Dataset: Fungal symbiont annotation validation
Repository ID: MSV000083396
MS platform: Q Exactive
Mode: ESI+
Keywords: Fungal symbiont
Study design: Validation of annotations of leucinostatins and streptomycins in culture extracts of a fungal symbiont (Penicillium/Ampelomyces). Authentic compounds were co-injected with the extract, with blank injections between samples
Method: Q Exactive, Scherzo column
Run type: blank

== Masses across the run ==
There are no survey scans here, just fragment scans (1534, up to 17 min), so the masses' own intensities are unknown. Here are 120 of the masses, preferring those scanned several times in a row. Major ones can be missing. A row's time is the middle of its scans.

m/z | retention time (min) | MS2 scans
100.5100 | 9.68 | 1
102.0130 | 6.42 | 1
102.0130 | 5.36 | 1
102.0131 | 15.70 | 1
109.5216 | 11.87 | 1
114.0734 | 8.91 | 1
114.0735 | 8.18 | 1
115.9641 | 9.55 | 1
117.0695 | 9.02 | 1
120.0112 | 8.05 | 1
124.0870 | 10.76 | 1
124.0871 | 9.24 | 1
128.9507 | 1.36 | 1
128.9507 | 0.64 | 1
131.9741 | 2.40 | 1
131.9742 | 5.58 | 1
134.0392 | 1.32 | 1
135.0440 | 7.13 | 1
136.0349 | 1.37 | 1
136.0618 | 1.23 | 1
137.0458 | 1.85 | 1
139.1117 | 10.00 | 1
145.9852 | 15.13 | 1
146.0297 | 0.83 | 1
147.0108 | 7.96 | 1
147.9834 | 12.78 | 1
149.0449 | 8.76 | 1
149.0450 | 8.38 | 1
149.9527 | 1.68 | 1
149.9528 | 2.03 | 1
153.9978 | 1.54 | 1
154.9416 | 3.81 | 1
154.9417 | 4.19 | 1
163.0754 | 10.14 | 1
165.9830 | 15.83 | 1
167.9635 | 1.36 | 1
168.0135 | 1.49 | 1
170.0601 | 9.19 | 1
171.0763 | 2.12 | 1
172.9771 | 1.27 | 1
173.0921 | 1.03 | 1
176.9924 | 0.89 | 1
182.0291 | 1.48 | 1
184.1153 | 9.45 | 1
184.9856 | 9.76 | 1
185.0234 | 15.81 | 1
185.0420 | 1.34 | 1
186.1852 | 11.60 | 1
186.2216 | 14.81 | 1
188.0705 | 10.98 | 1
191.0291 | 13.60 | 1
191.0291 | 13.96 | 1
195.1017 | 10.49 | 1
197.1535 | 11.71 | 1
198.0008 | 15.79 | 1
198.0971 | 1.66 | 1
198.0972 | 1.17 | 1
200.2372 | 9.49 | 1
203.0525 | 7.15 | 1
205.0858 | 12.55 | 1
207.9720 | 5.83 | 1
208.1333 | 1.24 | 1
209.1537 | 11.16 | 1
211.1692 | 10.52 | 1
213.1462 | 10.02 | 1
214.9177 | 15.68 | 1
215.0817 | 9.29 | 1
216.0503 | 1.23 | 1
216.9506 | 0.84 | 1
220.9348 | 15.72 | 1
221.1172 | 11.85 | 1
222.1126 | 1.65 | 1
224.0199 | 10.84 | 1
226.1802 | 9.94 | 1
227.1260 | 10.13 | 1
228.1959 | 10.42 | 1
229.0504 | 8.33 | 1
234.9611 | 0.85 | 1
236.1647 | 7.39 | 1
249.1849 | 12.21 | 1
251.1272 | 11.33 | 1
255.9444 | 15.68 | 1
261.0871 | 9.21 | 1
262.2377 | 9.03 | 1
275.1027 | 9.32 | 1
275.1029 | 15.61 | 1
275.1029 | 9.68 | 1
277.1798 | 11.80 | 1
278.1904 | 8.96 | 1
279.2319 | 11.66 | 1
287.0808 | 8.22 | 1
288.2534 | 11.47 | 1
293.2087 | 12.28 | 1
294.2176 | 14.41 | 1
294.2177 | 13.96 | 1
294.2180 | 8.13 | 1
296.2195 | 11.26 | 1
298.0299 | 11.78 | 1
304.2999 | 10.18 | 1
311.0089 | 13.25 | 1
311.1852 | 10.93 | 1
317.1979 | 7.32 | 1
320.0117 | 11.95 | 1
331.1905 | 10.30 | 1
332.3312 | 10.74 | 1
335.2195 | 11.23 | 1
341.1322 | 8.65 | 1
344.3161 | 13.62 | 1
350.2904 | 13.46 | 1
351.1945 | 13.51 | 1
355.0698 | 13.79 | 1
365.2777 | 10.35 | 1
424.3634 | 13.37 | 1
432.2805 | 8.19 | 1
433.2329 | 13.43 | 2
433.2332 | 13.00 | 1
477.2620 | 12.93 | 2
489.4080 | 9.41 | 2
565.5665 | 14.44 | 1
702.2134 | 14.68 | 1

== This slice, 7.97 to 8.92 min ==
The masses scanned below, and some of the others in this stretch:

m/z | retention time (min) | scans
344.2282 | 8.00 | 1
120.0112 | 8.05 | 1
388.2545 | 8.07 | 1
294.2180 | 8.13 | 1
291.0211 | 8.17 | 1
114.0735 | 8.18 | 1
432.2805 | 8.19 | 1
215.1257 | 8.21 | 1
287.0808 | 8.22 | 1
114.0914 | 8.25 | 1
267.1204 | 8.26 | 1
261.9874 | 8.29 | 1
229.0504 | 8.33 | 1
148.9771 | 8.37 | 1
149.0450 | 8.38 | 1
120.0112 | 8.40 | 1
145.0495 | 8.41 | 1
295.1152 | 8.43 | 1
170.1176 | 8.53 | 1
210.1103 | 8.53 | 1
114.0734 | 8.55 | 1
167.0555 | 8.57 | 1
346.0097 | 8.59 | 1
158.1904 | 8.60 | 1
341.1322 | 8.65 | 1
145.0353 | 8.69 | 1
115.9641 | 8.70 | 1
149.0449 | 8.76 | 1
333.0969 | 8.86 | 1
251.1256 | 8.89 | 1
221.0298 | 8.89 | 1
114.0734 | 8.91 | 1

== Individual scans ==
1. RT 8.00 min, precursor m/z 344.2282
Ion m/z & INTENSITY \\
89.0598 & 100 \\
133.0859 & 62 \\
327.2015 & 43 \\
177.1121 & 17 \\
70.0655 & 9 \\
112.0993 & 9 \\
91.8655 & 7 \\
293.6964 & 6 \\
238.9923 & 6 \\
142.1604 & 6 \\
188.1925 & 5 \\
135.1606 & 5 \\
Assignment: heptaethylene glycol, OCCOCCOCCOCCOCCOCCOCCO; C14H30O8, [M+NH4]+. No standard was run. Likely class: Organooxygen compounds.
Structure candidates for C14H30O8 [M+NH4]+, most likely first: heptaethylene glycol, OCCOCCOCCOCCOCCOCCOCCO, p=93% | none of these, p=7%
Assigned peaks: 327.2015 C14H31O8+ | 177.1121 C8H17O4+ | 133.0859 C6H13O3+ | 89.0598 C4H9O2+

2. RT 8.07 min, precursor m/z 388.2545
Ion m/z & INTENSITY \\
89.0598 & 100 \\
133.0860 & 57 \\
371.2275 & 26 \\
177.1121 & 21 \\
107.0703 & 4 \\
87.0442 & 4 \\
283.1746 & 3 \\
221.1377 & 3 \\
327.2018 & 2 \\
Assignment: Octaethylene glycol, OCCOCCOCCOCCOCCOCCOCCOCCO; C16H34O9, [M+NH4]+. No standard was run. Likely class: Organooxygen compounds.
Structure candidates for C16H34O9 [M+NH4]+, most likely first: Octaethylene glycol, OCCOCCOCCOCCOCCOCCOCCOCCO, p=91% | none of these, p=9%
Assigned peaks: 371.2275 C16H35O9+ | 177.1121 C8H17O4+ | 133.0860 C6H13O3+ | 89.0598 C4H9O2+

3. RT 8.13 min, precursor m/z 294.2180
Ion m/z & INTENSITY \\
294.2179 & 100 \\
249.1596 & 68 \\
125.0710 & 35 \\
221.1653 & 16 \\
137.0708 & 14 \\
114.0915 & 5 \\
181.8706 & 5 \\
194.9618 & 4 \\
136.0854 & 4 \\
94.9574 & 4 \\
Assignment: Mass differences fit C2H7N to 249.1596. Formula candidates: C16H28N3O2+ 0.75. If C16H28N3O2+: fragment formulas: 249.1596 C14H21N2O2+, 221.1653 C13H21N2O+, 137.0708 C7H9N2O+, 125.0710 C6H9N2O+, 114.0915 C6H12NO+.

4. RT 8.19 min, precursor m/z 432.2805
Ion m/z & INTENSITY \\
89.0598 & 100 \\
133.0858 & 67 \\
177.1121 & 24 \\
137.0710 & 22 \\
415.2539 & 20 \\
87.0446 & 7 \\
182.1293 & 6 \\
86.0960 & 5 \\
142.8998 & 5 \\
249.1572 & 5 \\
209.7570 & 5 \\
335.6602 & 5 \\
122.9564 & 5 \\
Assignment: [M+NH4]+ of C18H38O10, probably Nonaethylene glycol, OCCOCCOCCOCCOCCOCCOCCOCCOCCO. Likely class: Organooxygen compounds.
Structure candidates for C18H38O10 [M+NH4]+, most likely first: Nonaethylene glycol, OCCOCCOCCOCCOCCOCCOCCOCCOCCO, p=85% | none of these, p=15%
Assigned peaks: 415.2539 C18H39O10+ | 177.1121 C8H17O4+ | 133.0858 C6H13O3+ | 89.0598 C4H9O2+ | 87.0446 C4H7O2+

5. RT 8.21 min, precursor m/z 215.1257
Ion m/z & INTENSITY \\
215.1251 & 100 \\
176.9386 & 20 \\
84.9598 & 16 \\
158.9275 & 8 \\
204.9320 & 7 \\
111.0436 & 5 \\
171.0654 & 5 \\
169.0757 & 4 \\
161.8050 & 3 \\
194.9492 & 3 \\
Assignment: Reads as inorganic or metal-containing ion.

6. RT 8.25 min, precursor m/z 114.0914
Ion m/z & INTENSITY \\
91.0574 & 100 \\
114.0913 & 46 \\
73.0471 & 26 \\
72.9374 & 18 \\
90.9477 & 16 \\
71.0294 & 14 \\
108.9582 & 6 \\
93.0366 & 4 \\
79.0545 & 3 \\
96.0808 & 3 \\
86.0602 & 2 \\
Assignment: Ion formula probably C6H12NO+. The call may need more than this one scan. Some main peaks are unassigned, so the spectrum may be mixed.

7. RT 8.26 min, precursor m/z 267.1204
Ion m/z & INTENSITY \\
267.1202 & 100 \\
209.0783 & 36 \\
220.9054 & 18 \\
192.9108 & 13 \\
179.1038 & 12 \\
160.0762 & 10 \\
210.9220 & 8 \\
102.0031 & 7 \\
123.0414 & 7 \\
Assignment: Composition C12H20NaO5+; not identified further. This scan alone may not settle the call.

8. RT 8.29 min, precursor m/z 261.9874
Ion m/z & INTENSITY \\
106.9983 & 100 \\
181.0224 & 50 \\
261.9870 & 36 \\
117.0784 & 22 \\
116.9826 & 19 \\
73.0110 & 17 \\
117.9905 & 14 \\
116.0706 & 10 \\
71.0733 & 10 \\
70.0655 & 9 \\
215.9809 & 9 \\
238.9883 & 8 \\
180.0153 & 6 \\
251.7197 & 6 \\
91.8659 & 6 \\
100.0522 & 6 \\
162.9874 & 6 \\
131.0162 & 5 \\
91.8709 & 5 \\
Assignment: Not annotated.

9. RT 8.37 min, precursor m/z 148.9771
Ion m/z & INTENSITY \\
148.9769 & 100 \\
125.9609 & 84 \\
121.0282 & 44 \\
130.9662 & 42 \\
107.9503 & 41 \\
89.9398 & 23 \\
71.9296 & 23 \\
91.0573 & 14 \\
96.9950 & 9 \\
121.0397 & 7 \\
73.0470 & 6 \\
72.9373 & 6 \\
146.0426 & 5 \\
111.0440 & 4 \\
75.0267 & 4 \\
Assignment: Likely iron adduct ion: FeC2H7NO3+.

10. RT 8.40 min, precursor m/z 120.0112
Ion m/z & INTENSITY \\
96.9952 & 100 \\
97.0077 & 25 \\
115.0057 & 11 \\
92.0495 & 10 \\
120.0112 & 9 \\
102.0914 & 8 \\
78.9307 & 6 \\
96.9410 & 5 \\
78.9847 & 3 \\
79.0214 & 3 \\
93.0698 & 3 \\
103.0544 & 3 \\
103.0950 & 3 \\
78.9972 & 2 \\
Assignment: Unassigned.

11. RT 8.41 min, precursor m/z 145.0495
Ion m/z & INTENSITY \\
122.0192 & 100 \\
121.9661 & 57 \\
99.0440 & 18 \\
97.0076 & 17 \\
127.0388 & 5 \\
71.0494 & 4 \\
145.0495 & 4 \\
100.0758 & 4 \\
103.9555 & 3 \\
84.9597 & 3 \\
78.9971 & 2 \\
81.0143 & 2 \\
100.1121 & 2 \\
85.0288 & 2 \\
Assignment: Composition C6H9O4+; not identified further. Some main peaks are unassigned, so the spectrum may be mixed.

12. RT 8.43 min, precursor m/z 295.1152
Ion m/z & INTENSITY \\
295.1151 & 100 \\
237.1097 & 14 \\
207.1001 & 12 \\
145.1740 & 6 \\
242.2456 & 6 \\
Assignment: Ion formula probably C13H20NaO6+.
Assigned peaks: 295.1151 precursor | 237.1097 C11H18NaO4+ | 207.1001 C10H16NaO3+

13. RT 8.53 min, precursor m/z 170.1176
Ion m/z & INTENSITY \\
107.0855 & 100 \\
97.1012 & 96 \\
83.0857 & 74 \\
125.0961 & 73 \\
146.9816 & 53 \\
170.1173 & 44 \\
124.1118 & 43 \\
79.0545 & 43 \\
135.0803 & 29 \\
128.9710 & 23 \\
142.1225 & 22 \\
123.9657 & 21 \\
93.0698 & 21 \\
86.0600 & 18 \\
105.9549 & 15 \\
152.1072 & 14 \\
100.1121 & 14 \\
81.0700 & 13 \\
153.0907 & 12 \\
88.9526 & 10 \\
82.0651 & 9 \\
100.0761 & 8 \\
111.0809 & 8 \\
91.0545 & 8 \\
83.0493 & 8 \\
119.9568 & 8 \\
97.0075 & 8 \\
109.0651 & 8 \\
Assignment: Composition C9H16NO2+; not identified further.
Structure candidates for C9H17NO3 [M+H-H2O]+, most likely first: 9-amino-9-oxononanoic acid, NC(=O)CCCCCCCC(=O)O, p=10% | none of these, p=90%
Assigned peaks: 170.1173 precursor | 153.0907 C9H13O2+ | 152.1072 C9H14NO+ | 142.1225 C8H16NO+ | 135.0803 C9H11O+ | 125.0961 C8H13O+ | 124.1118 C8H14N+ | 111.0809 C7H11O+ | 109.0651 C7H9O+ | 107.0855 C8H11+ | 100.1121 C6H14N+ | 100.0761 C5H10NO+ | 97.1012 C7H13+ | 93.0698 C7H9+ | 91.0545 C7H7+ | 86.0600 C4H8NO+ | 83.0857 C6H11+ | 83.0493 C5H7O+ | 82.0651 C5H8N+ | 81.0700 C6H9+ | 79.0545 C6H7+

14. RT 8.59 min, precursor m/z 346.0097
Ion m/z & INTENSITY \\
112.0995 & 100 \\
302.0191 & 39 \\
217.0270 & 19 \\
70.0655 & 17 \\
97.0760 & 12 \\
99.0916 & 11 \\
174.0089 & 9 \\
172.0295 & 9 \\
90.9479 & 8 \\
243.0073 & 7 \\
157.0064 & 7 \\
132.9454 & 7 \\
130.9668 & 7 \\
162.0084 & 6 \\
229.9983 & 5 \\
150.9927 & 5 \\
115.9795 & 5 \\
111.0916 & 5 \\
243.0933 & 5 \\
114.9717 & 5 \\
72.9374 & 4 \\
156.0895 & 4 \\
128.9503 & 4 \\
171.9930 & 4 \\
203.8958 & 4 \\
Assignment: Mass differences fit CO2 to 302.0191.

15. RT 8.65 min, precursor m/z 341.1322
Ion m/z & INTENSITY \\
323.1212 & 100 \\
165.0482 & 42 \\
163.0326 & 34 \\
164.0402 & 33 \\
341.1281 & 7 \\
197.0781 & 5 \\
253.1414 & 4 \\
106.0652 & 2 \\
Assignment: Ion formula probably C19H21N2O2S+.
Assigned peaks: 341.1281 precursor | 323.1212 C19H19N2OS+ | 165.0482 C8H9N2S+ | 164.0402 C8H8N2S+• | 163.0326 C8H7N2S+

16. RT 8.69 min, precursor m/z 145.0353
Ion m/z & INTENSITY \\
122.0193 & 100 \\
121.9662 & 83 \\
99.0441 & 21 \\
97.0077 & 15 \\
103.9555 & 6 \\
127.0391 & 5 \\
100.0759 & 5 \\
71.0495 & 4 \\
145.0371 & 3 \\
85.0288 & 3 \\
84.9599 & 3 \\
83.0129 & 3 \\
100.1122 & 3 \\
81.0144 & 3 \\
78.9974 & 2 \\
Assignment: No annotation.

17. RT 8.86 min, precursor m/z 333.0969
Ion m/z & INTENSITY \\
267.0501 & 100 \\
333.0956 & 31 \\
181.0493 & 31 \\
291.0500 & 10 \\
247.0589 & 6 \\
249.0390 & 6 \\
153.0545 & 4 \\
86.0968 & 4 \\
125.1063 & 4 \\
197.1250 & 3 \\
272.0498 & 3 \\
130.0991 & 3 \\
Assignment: Ion C17H17O7+; neutral C17H16O7, RDBE 10; structure open.
Assigned peaks: 333.0956 precursor | 291.0500 C14H11O7+ | 267.0501 C12H11O7+ | 249.0390 C12H9O6+ | 181.0493 C9H9O4+ | 153.0545 C8H9O3+

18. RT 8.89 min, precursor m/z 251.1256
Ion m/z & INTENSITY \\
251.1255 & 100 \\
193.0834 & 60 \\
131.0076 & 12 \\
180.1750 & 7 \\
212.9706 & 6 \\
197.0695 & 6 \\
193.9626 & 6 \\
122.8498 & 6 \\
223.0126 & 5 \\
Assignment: Ion formula probably C12H20NaO4+.
Assigned peaks: 251.1255 precursor | 193.0834 C9H14NaO3+

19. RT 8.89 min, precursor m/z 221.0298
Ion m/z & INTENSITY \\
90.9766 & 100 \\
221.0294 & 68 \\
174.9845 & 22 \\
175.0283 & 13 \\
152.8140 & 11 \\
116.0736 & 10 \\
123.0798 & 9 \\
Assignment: Reads as inorganic or metal-containing ion.

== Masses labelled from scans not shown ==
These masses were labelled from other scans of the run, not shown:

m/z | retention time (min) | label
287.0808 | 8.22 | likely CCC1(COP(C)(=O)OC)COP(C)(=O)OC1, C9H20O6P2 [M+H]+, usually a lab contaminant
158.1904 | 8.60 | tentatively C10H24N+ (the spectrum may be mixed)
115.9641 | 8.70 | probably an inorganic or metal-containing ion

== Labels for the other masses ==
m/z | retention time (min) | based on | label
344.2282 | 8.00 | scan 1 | heptaethylene glycol, C14H30O8 [M+NH4]+, usually a lab contaminant
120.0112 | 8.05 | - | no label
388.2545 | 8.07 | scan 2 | Octaethylene glycol, C16H34O9 [M+NH4]+, usually a lab contaminant
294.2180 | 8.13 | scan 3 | no label
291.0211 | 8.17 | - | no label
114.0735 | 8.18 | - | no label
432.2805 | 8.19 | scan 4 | likely Nonaethylene glycol, C18H38O10 [M+NH4]+, usually a lab contaminant
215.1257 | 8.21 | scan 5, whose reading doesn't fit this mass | no label
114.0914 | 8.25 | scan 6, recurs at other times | tentatively C6H12NO+ (the spectrum may be mixed) (perhaps background, or a peak's tail)
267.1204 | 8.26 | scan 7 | probably C12H20NaO5+
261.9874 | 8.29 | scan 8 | no label
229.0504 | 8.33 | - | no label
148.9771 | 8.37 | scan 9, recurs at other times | probably an iron adduct ion (perhaps background, or a peak's tail)
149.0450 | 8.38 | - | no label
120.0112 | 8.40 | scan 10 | no label
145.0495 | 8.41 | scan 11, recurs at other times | probably C6H9O4+ (the spectrum may be mixed) (perhaps background, or a peak's tail)
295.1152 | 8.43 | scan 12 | tentatively C13H20NaO6+
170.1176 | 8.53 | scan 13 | C9H16NO2+
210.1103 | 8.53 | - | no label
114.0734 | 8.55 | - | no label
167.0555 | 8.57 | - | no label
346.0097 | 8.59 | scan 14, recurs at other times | no label (perhaps background, or a peak's tail)
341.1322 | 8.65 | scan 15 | tentatively C19H21N2O2S+
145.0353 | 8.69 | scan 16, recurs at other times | no label (perhaps background, or a peak's tail)
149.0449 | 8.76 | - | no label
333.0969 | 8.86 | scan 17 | C17H17O7+
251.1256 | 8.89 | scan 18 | tentatively C12H20NaO4+
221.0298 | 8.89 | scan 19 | probably an inorganic or metal-containing ion
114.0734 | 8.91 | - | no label